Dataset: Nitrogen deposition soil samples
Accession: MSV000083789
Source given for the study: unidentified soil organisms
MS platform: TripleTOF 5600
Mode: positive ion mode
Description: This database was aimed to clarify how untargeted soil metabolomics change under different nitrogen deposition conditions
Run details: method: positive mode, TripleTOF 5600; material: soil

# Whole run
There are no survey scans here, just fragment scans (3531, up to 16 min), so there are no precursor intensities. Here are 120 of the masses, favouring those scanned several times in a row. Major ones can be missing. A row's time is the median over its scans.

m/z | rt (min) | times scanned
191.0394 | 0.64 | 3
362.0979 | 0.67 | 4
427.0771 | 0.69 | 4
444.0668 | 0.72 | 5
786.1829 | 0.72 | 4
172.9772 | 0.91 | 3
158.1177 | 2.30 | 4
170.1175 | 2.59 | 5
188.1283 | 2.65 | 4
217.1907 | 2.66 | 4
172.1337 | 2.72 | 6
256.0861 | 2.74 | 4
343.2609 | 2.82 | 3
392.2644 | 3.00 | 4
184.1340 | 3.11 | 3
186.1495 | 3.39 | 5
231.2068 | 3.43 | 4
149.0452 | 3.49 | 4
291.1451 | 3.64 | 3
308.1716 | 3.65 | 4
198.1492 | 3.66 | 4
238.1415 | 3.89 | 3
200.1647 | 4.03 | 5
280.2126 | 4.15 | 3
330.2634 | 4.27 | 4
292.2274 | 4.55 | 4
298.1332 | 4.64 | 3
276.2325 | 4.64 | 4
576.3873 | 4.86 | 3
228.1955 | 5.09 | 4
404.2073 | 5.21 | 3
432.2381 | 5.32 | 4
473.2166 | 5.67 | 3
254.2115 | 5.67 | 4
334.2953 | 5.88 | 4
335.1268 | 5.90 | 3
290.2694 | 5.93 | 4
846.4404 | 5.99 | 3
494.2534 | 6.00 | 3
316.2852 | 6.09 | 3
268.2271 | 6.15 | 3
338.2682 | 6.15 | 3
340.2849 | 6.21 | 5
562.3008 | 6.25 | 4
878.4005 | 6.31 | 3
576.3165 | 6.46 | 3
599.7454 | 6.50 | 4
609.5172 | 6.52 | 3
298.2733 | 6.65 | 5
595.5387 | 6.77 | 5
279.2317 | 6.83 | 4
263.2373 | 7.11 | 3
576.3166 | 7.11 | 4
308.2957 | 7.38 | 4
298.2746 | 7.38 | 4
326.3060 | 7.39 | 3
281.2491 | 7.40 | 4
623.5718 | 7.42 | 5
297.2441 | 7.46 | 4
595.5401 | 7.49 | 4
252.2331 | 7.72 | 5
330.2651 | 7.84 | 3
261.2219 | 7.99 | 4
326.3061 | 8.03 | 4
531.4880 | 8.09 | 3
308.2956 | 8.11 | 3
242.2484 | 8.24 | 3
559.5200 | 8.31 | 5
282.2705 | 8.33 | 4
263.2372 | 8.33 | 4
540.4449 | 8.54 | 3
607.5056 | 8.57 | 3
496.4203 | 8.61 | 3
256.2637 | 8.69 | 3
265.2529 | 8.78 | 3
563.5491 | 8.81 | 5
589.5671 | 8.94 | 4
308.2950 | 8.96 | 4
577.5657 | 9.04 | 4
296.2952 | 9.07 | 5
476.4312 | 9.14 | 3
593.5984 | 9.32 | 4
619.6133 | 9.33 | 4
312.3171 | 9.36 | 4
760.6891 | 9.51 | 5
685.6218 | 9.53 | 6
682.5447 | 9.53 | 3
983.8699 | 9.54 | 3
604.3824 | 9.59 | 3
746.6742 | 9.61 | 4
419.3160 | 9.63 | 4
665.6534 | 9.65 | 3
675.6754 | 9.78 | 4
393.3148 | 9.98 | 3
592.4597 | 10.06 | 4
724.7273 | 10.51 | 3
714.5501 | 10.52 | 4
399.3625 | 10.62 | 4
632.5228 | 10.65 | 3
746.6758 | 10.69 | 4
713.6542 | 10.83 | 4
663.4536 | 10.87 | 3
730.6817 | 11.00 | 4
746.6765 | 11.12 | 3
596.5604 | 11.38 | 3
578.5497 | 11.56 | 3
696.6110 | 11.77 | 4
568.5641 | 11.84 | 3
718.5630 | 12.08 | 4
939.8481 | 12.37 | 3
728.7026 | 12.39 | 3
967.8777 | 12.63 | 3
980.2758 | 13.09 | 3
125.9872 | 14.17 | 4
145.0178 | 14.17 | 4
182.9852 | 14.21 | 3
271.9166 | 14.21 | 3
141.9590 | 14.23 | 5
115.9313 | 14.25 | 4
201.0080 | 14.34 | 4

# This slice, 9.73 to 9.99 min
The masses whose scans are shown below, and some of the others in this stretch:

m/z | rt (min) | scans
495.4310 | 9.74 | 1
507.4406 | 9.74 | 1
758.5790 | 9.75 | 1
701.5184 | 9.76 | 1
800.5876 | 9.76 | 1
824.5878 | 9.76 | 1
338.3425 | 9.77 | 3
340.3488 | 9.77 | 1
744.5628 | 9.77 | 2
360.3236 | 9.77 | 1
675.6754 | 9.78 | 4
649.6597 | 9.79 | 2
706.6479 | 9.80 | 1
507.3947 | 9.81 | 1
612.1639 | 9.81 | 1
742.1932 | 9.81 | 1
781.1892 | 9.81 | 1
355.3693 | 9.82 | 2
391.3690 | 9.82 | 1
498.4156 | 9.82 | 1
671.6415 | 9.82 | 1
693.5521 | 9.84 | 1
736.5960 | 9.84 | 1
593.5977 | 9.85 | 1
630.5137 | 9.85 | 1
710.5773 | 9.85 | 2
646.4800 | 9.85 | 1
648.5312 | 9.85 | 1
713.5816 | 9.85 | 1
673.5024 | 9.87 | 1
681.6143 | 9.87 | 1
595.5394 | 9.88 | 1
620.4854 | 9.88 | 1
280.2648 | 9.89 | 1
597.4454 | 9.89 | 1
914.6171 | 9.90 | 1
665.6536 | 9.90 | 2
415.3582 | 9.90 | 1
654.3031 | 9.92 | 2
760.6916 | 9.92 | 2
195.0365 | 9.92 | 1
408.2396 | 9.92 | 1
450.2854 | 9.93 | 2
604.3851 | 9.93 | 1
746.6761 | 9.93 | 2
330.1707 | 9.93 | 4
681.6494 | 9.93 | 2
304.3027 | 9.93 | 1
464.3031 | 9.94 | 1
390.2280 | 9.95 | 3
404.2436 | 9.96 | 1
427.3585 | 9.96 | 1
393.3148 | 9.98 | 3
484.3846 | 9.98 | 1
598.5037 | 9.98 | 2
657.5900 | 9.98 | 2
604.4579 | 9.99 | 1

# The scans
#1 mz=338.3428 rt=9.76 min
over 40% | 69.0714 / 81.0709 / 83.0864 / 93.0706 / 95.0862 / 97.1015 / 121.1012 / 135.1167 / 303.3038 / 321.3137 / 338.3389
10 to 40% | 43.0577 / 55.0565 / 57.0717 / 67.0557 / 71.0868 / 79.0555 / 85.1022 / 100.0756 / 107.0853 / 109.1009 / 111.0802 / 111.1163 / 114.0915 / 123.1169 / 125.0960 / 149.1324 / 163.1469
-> Lipid FA 22:1 amide (C22H43NO, [M+H]+), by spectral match. The chain is known only by its carbons and double bonds.
Peak assignments: m/z 71.0868 C5H11+; m/z 79.0555 C6H7+; m/z 81.0709 C6H9+; m/z 83.0864 C6H11+; m/z 85.1022 C6H13+; m/z 93.0706 C7H9+; m/z 95.0862 C7H11+; m/z 97.1015 C7H13+; m/z 100.0756 C5H10NO+; m/z 107.0853 C8H11+; m/z 109.1009 C8H13+; m/z 111.0802 C7H11O+; m/z 111.1163 C8H15+; m/z 114.0915 C6H12NO+; m/z 121.1012 C9H13+; m/z 123.1169 C9H15+; m/z 125.0960 C8H13O+; m/z 135.1167 C10H15+; m/z 149.1324 C11H17+; m/z 303.3038 C22H39+; m/z 321.3137 C22H41O+; m/z 338.3389 C22H44NO+ precursor

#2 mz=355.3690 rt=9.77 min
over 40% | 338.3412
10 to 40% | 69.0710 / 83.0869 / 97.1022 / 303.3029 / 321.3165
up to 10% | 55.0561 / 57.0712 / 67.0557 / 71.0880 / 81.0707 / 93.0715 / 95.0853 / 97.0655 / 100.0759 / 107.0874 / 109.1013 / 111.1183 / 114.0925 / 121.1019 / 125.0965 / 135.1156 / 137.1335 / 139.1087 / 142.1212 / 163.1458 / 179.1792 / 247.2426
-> Appears at about the same time as scan 1, and the two masses fit one molecule, C22H43NO, as [M+H]+ there and [M+NH4]+ here. That would make the ion C22H47N2O+.
Peak assignments: m/z 57.0712 C4H9+; m/z 69.0710 C5H9+; m/z 81.0707 C6H9+; m/z 83.0869 C6H11+; m/z 95.0853 C7H11+; m/z 97.0655 C6H9O+; m/z 97.1022 C7H13+; m/z 100.0759 C5H10NO+; m/z 109.1013 C8H13+; m/z 111.1183 C8H15+; m/z 114.0925 C6H12NO+; m/z 121.1019 C9H13+; m/z 125.0965 C8H13O+; m/z 137.1335 C10H17+; m/z 338.3412 C22H44NO+

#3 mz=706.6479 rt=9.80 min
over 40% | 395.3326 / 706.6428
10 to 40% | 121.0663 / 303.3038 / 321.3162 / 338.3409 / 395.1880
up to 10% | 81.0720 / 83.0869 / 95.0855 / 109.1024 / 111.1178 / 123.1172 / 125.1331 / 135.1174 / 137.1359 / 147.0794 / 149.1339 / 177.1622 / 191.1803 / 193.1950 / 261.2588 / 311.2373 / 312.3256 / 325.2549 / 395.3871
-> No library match. Tentative formulas, best first: C48H84NO2+ 0.53. Assuming C48H84NO2+: fragment formulas: 395.3871 C26H51O2+, 395.3326 C28H43O+, 338.3409 C22H44NO+, 321.3162 C22H41O+, 311.2373 C22H31O+, 303.3038 C22H39+, 261.2588 C19H33+, 149.1339 C11H17+, 135.1174 C10H15+, 121.0663 C8H9O+, 109.1024 C8H13+, 95.0855 C7H11+, 83.0869 C6H11+.

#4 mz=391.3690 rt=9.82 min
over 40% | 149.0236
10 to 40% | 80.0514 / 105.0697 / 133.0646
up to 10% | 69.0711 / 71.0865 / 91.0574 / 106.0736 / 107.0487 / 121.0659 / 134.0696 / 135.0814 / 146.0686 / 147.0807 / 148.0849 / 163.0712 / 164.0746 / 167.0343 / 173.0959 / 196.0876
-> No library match. No formula scored well. Small ions: 121.0659 C8H9O+, 105.0697 C8H9+, 69.0711 C5H9+.

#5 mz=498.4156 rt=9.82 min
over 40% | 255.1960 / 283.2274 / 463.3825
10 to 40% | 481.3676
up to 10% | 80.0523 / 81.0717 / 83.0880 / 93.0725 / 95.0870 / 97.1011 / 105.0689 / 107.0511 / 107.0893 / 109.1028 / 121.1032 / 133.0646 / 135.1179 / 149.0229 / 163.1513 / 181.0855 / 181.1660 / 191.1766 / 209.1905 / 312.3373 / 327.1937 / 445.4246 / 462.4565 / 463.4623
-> The fragments point to diacylglycerol: DG 12:1_14:1, C29H52O5, [M+NH4]+.
Peak assignments: m/z 133.0646 C9H9O+; m/z 135.1179 C10H15+; m/z 149.0229 C8H5O3+; m/z 209.1905 C14H25O+; m/z 255.1960 C15H27O3+; m/z 283.2274 C17H31O3+; m/z 463.3825 C29H51O4+

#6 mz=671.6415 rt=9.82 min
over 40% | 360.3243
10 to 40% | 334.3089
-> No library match. Tentative formulas, best first: C44H83N2O2+ 0.25.

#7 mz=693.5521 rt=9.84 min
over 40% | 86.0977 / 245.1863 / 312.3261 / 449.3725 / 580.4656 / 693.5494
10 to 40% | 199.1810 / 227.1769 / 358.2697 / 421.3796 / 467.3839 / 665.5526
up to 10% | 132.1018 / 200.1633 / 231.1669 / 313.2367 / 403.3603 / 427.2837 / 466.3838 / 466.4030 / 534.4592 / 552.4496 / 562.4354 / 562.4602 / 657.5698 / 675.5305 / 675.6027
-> Tentative composition C39H73N4O6+. (p = 0.68).
Peak assignments: m/z 86.0977 C5H12N+; m/z 199.1810 C11H23N2O+; m/z 227.1769 C12H23N2O2+; m/z 245.1863 C12H25N2O3+; m/z 312.3261 C20H42NO+; m/z 358.2697 C18H36N3O4+; m/z 403.3603 C27H47O2+; m/z 421.3796 C26H49N2O2+; m/z 427.2837 C22H39N2O6+; m/z 466.3838 C23H52N3O6+; m/z 466.4030 C27H52N3O3+; m/z 580.4656 C33H62N3O5+; m/z 693.5494 C39H73N4O6+ precursor

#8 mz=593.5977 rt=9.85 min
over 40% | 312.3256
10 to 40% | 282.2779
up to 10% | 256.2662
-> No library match. Tentative formulas, best first: C38H77N2O2+ 0.63. The first would be C38H76N2O2 as [M+H]+. Assuming C38H77N2O2+: fragments: 312.3256 C20H42NO+, 282.2779 C18H36NO+.

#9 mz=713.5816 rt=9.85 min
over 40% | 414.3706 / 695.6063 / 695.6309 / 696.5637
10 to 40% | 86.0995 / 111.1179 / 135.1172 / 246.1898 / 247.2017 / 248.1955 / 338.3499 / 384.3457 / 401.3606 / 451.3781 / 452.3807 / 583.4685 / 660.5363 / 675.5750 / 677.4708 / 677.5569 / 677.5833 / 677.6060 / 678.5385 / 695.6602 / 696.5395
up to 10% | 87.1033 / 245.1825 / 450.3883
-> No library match. No formula scored well. Precursor loses HCl to 677.6060. Small ions: 135.1172 C10H15+, 111.1179 C8H15+.

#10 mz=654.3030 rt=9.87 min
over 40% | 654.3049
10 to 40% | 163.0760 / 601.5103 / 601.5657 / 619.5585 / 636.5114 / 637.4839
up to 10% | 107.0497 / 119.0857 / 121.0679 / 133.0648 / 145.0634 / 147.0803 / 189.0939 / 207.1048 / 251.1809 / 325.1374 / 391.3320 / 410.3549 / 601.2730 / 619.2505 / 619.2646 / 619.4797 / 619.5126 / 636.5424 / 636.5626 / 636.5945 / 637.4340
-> Tentative composition C39H44NO8+. A better scan would help confirm this.

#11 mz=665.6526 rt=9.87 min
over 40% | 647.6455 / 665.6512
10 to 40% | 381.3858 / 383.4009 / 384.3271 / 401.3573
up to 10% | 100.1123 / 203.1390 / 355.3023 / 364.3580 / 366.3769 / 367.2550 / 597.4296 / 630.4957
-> C42H85N2O3+; most likely C42H84N2O3 as [M+H]+. No structure assigned. (p = 0.97).
Peak assignments: m/z 100.1123 C6H14N+; m/z 355.3023 C25H39O+; m/z 364.3580 C24H46NO+; m/z 366.3769 C24H48NO+; m/z 381.3858 C24H49N2O+; m/z 383.4009 C24H51N2O+; m/z 647.6455 C42H83N2O2+; m/z 665.6512 C42H85N2O3+ precursor
Structure candidates for C42H84N2O3 [M+H]+, most likely first: CCCCCCCCCCCCCCCCCC(=O)NCCCCCCNC(=O)CCCCCCCCCCC(O)CCCCCC (in silico) 16%; CCCCCCCCCCCCCCCCCC(=O)NCCCCCCNC(=O)CC(O)CCCCCCCCCCCCCCC (in silico) 4%; not listed 80%

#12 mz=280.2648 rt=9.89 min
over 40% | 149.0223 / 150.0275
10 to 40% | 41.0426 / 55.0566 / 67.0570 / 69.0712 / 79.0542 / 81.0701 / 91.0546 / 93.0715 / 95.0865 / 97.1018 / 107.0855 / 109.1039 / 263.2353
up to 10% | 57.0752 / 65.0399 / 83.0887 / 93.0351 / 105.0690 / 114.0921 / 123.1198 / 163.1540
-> Tentative composition C18H34NO+. A better scan would help confirm this. Much of the strong signal is not assigned to this ion.

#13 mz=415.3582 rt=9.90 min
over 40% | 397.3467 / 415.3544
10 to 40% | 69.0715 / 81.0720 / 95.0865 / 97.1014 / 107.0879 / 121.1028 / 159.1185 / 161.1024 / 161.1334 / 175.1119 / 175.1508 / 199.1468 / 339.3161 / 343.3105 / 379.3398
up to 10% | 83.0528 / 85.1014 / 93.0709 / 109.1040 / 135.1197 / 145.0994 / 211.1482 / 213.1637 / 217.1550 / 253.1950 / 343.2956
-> Composition C28H47O2+; not identified further. (p = 0.93).
Peak assignments: m/z 85.1014 C6H13+; m/z 93.0709 C7H9+; m/z 95.0865 C7H11+; m/z 97.1014 C7H13+; m/z 159.1185 C12H15+; m/z 161.1334 C12H17+; m/z 175.1119 C12H15O+; m/z 211.1482 C16H19+; m/z 213.1637 C16H21+; m/z 379.3398 C28H43+; m/z 397.3467 C28H45O+; m/z 415.3544 C28H47O2+ precursor
Structure candidates for C28H46O2 [M+H]+, most likely first: CC(C)C(C)C(O)CC(C)C1CCC2C3=CC=C4CC(O)CCC4(C)C3CCC21C 19%; CC(C)C(C)CC(O)C(C)C1CCC2C3=CC=C4CC(O)CCC4(C)C3CCC21C 17%; 5alpha-ergosta-7,22-diene-3beta,5-diol, CC(C)C(C)C=CC(C)C1CCC2C3=CCC4(O)CC(O)CCC4(C)C3CCC21C 8%; not listed 56%

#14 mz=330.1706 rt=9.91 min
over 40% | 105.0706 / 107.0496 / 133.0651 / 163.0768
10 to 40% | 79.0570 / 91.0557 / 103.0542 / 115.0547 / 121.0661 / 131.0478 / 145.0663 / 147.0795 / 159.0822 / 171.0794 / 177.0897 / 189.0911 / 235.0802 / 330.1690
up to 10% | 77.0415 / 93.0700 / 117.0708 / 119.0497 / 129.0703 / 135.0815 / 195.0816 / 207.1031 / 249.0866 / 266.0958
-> Tentative: 2,2`-{Methylenebis[(4,1-phenylene)oxymethylene]}bis(oxirane) (C19H20O4, [M+NH4]+), c1cc(OCC2CO2)ccc1Cc1ccc(OCC2CO2)cc1, or a close isomer.
Peak assignments: m/z 91.0557 C7H7+; m/z 93.0700 C7H9+; m/z 103.0542 C8H7+; m/z 107.0496 C7H7O+; m/z 115.0547 C9H7+; m/z 117.0708 C9H9+; m/z 121.0661 C8H9O+; m/z 129.0703 C10H9+; m/z 133.0651 C9H9O+; m/z 145.0663 C10H9O+; m/z 163.0768 C10H11O2+; m/z 189.0911 C12H13O2+; m/z 330.1690 C19H24NO4+ precursor

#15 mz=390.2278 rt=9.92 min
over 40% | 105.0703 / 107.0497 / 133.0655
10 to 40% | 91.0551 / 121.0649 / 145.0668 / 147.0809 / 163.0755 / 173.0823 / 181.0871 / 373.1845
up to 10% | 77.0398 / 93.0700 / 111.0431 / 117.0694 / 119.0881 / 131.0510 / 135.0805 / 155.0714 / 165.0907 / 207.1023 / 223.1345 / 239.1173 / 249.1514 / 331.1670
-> Composition C22H32NO5+; not identified further. (p = 0.99).
Peak assignments: m/z 91.0551 C7H7+; m/z 105.0703 C8H9+; m/z 107.0497 C7H7O+; m/z 111.0431 C6H7O2+; m/z 117.0694 C9H9+; m/z 121.0649 C8H9O+; m/z 133.0655 C9H9O+; m/z 135.0805 C9H11O+; m/z 147.0809 C10H11O+; m/z 155.0714 C8H11O3+; m/z 163.0755 C10H11O2+; m/z 165.0907 C10H13O2+; m/z 173.0823 C8H13O4+; m/z 181.0871 C10H13O3+; m/z 207.1023 C12H15O3+

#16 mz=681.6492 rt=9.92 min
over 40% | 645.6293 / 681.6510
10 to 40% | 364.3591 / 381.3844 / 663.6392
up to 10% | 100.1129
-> Composition C42H85N2O4+; not identified further. (p = 0.98). Likely class: Fatty Acyls.
Peak assignments: m/z 100.1129 C6H14N+; m/z 364.3591 C24H46NO+; m/z 381.3844 C24H49N2O+; m/z 645.6293 C42H81N2O2+; m/z 663.6392 C42H83N2O3+; m/z 681.6510 C42H85N2O4+ precursor

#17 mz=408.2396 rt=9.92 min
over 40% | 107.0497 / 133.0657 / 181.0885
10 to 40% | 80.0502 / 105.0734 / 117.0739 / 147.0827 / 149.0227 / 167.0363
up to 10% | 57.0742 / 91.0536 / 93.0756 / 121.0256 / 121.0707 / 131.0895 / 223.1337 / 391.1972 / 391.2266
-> Composition C22H34NO6+; not identified further. (p = 0.99).
Peak assignments: m/z 91.0536 C7H7+; m/z 107.0497 C7H7O+; m/z 133.0657 C9H9O+; m/z 149.0227 C8H5O3+; m/z 181.0885 C13H11N+•; m/z 223.1337 C13H19O3+

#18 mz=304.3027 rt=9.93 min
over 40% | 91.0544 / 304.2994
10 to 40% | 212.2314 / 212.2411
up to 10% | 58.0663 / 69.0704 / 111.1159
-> Benzododecinium, CCCCCCCCCCCC[N+](C)(C)Cc1ccccc1 or a close isomer (C21H38N, [M]+). (p = 0.93).
Peak assignments: m/z 58.0663 C3H8N+; m/z 69.0704 C5H9+; m/z 91.0544 C7H7+; m/z 111.1159 C8H15+; m/z 304.2994 C21H38N+ precursor
Structure candidates for C21H38N [M]+, most likely first: Benzododecinium, CCCCCCCCCCCC[N+](C)(C)Cc1ccccc1 47%; not listed 53%

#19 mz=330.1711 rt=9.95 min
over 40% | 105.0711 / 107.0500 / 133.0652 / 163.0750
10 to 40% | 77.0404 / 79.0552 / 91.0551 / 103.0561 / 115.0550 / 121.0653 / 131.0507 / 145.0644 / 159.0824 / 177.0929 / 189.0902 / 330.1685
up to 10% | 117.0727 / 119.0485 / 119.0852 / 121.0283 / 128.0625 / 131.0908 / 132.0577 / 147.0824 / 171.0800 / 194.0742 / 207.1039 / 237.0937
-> [M+NH4]+ of C19H20O4. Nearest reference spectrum 2,2`-{Methylenebis[(4,1-phenylene)oxymethylene]}bis(oxirane), c1cc(OCC2CO2)ccc1Cc1ccc(OCC2CO2)cc1; the fit is partial, so an isomer is as likely.
Peak assignments: m/z 79.0552 C6H7+; m/z 91.0551 C7H7+; m/z 107.0500 C7H7O+; m/z 115.0550 C9H7+; m/z 119.0852 C9H11+; m/z 121.0653 C8H9O+; m/z 133.0652 C9H9O+; m/z 145.0644 C10H9O+; m/z 163.0750 C10H11O2+; m/z 171.0800 C12H11O+; m/z 189.0902 C12H13O2+; m/z 330.1685 C19H24NO4+ precursor

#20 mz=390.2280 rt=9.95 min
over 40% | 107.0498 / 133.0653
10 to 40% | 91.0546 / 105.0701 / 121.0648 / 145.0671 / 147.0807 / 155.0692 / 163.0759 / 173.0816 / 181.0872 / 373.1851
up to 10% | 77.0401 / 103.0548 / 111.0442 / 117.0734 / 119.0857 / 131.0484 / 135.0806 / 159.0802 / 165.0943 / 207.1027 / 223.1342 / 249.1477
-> Composition C22H32NO5+; not identified further. (p = 0.99).
Peak assignments: m/z 91.0546 C7H7+; m/z 105.0701 C8H9+; m/z 107.0498 C7H7O+; m/z 119.0857 C9H11+; m/z 121.0648 C8H9O+; m/z 131.0484 C9H7O+; m/z 133.0653 C9H9O+; m/z 135.0806 C9H11O+; m/z 147.0807 C10H11O+; m/z 159.0802 C11H11O+; m/z 163.0759 C10H11O2+; m/z 173.0816 C8H13O4+; m/z 181.0872 C10H13O3+; m/z 207.1027 C12H15O3+; m/z 223.1342 C13H19O3+; m/z 249.1477 C15H21O3+

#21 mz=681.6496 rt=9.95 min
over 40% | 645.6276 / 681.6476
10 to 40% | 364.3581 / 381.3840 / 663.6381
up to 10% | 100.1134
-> Composition C42H85N2O4+; not identified further. (p = 0.98).
Peak assignments: m/z 100.1134 C6H14N+; m/z 364.3581 C24H46NO+; m/z 381.3840 C24H49N2O+; m/z 645.6276 C42H81N2O2+; m/z 663.6381 C42H83N2O3+; m/z 681.6476 C42H85N2O4+ precursor

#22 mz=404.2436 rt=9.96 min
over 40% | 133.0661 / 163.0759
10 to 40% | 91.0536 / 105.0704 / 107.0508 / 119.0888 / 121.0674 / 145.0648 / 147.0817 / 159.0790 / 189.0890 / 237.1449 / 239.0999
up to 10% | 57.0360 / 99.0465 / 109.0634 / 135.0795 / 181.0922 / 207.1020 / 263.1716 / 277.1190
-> Composition C23H34NO5+; not identified further. (p = 0.99).
Peak assignments: m/z 91.0536 C7H7+; m/z 105.0704 C8H9+; m/z 133.0661 C9H9O+; m/z 135.0795 C9H11O+; m/z 145.0648 C10H9O+; m/z 147.0817 C10H11O+; m/z 163.0759 C10H11O2+; m/z 207.1020 C12H15O3+
Structure candidates for C23H30O5 [M+NH4]+, most likely first: CCCCOCC(O)COc1ccc(Cc2ccc(OCC3CO3)cc2)cc1 (in silico) 12%; not listed 88%

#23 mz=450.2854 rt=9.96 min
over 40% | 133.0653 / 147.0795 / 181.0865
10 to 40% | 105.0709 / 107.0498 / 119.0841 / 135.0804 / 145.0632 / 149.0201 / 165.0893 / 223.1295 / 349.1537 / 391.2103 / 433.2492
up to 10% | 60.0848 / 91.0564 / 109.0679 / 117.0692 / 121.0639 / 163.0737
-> C25H40NO6+; most likely C25H36O6 as [M+NH4]+. No structure assigned. (p = 0.99). Likely class: Benzene and substituted derivatives.
Peak assignments: m/z 105.0709 C8H9+; m/z 107.0498 C7H7O+; m/z 117.0692 C9H9+; m/z 121.0639 C8H9O+; m/z 133.0653 C9H9O+; m/z 135.0804 C9H11O+; m/z 181.0865 C10H13O3+; m/z 391.2103 C22H31O6+

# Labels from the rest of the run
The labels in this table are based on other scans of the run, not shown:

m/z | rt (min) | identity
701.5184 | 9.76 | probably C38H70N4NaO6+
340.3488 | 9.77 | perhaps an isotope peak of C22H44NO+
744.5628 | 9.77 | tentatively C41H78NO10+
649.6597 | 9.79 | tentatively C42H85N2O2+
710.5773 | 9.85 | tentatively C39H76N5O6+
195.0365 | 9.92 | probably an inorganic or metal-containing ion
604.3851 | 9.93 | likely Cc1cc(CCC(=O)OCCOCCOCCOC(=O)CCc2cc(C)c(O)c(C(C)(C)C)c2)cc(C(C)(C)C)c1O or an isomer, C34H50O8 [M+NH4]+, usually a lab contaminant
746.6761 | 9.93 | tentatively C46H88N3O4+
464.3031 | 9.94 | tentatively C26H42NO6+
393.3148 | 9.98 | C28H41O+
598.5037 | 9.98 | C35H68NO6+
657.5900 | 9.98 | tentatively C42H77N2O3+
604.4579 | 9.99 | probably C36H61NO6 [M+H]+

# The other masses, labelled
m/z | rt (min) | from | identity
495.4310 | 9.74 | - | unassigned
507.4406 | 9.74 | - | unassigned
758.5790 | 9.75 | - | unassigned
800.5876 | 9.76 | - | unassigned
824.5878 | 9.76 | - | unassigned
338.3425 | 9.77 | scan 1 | putatively FA 22:1 amide, C22H43NO [M+H]+, usually a lab contaminant
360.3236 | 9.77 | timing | probably [M+Na]+ of the molecule that gives 338.3425 (putatively FA 22:1 amide), usually a lab contaminant
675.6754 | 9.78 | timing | probably [2M+H]+ of the molecule that gives 338.3425 (putatively FA 22:1 amide), usually a lab contaminant
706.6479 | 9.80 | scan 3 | unassigned
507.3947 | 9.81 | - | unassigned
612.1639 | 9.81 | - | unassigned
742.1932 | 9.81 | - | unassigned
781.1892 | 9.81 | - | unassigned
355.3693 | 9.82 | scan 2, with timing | probably [M+NH4]+ of the molecule that gives 338.3425 (putatively FA 22:1 amide), usually a lab contaminant
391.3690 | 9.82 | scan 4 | unassigned
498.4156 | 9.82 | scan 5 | DG 12:1_14:1, C29H52O5 [M+NH4]+
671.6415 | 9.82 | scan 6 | unassigned
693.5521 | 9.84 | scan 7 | tentatively C39H73N4O6+
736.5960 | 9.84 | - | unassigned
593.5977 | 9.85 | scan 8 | unassigned
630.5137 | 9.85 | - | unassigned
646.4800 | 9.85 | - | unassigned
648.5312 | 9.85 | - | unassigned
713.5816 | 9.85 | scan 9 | unassigned
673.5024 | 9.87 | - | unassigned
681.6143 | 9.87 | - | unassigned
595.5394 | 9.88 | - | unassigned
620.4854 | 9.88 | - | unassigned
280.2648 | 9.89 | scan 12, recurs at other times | tentatively C18H34NO+ (the spectrum may be mixed) (perhaps background, or a peak's tail)
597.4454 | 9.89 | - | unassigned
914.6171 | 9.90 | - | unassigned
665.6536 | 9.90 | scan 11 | probably C42H84N2O3 [M+H]+
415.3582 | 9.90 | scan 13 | C28H47O2+
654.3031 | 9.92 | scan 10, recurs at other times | tentatively C39H44NO8+ (perhaps background, or a peak's tail)
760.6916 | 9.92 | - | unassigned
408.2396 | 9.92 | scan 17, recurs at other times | C22H34NO6+ (perhaps background, or a peak's tail)
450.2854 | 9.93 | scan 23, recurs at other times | probably C25H36O6 [M+NH4]+ (perhaps background, or a peak's tail)
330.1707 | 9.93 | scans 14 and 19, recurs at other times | tentatively 2,2`-{Methylenebis[(4,1-phenylene)oxymethylene]}bis(oxirane) or an isomer, C19H20O4 [M+NH4]+, usually a lab contaminant (perhaps background, or a peak's tail)
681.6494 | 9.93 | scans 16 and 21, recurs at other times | C42H85N2O4+ (perhaps background, or a peak's tail)
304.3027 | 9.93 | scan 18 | Benzododecinium or an isomer, C21H38N [M]+, usually a lab contaminant
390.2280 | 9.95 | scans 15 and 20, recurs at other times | C22H32NO5+ (perhaps background, or a peak's tail)
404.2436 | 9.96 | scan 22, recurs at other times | C23H34NO5+ (perhaps background, or a peak's tail)
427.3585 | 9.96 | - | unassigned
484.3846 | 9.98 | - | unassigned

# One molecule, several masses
- At 9.77 min, 4 masses probably come from one molecule, putatively FA 22:1 amide (C22H43NO), usually a lab contaminant: 338.3425 [M+H]+, 360.3236 [M+Na]+, 355.3693 [M+NH4]+ and 675.6754 [2M+H]+.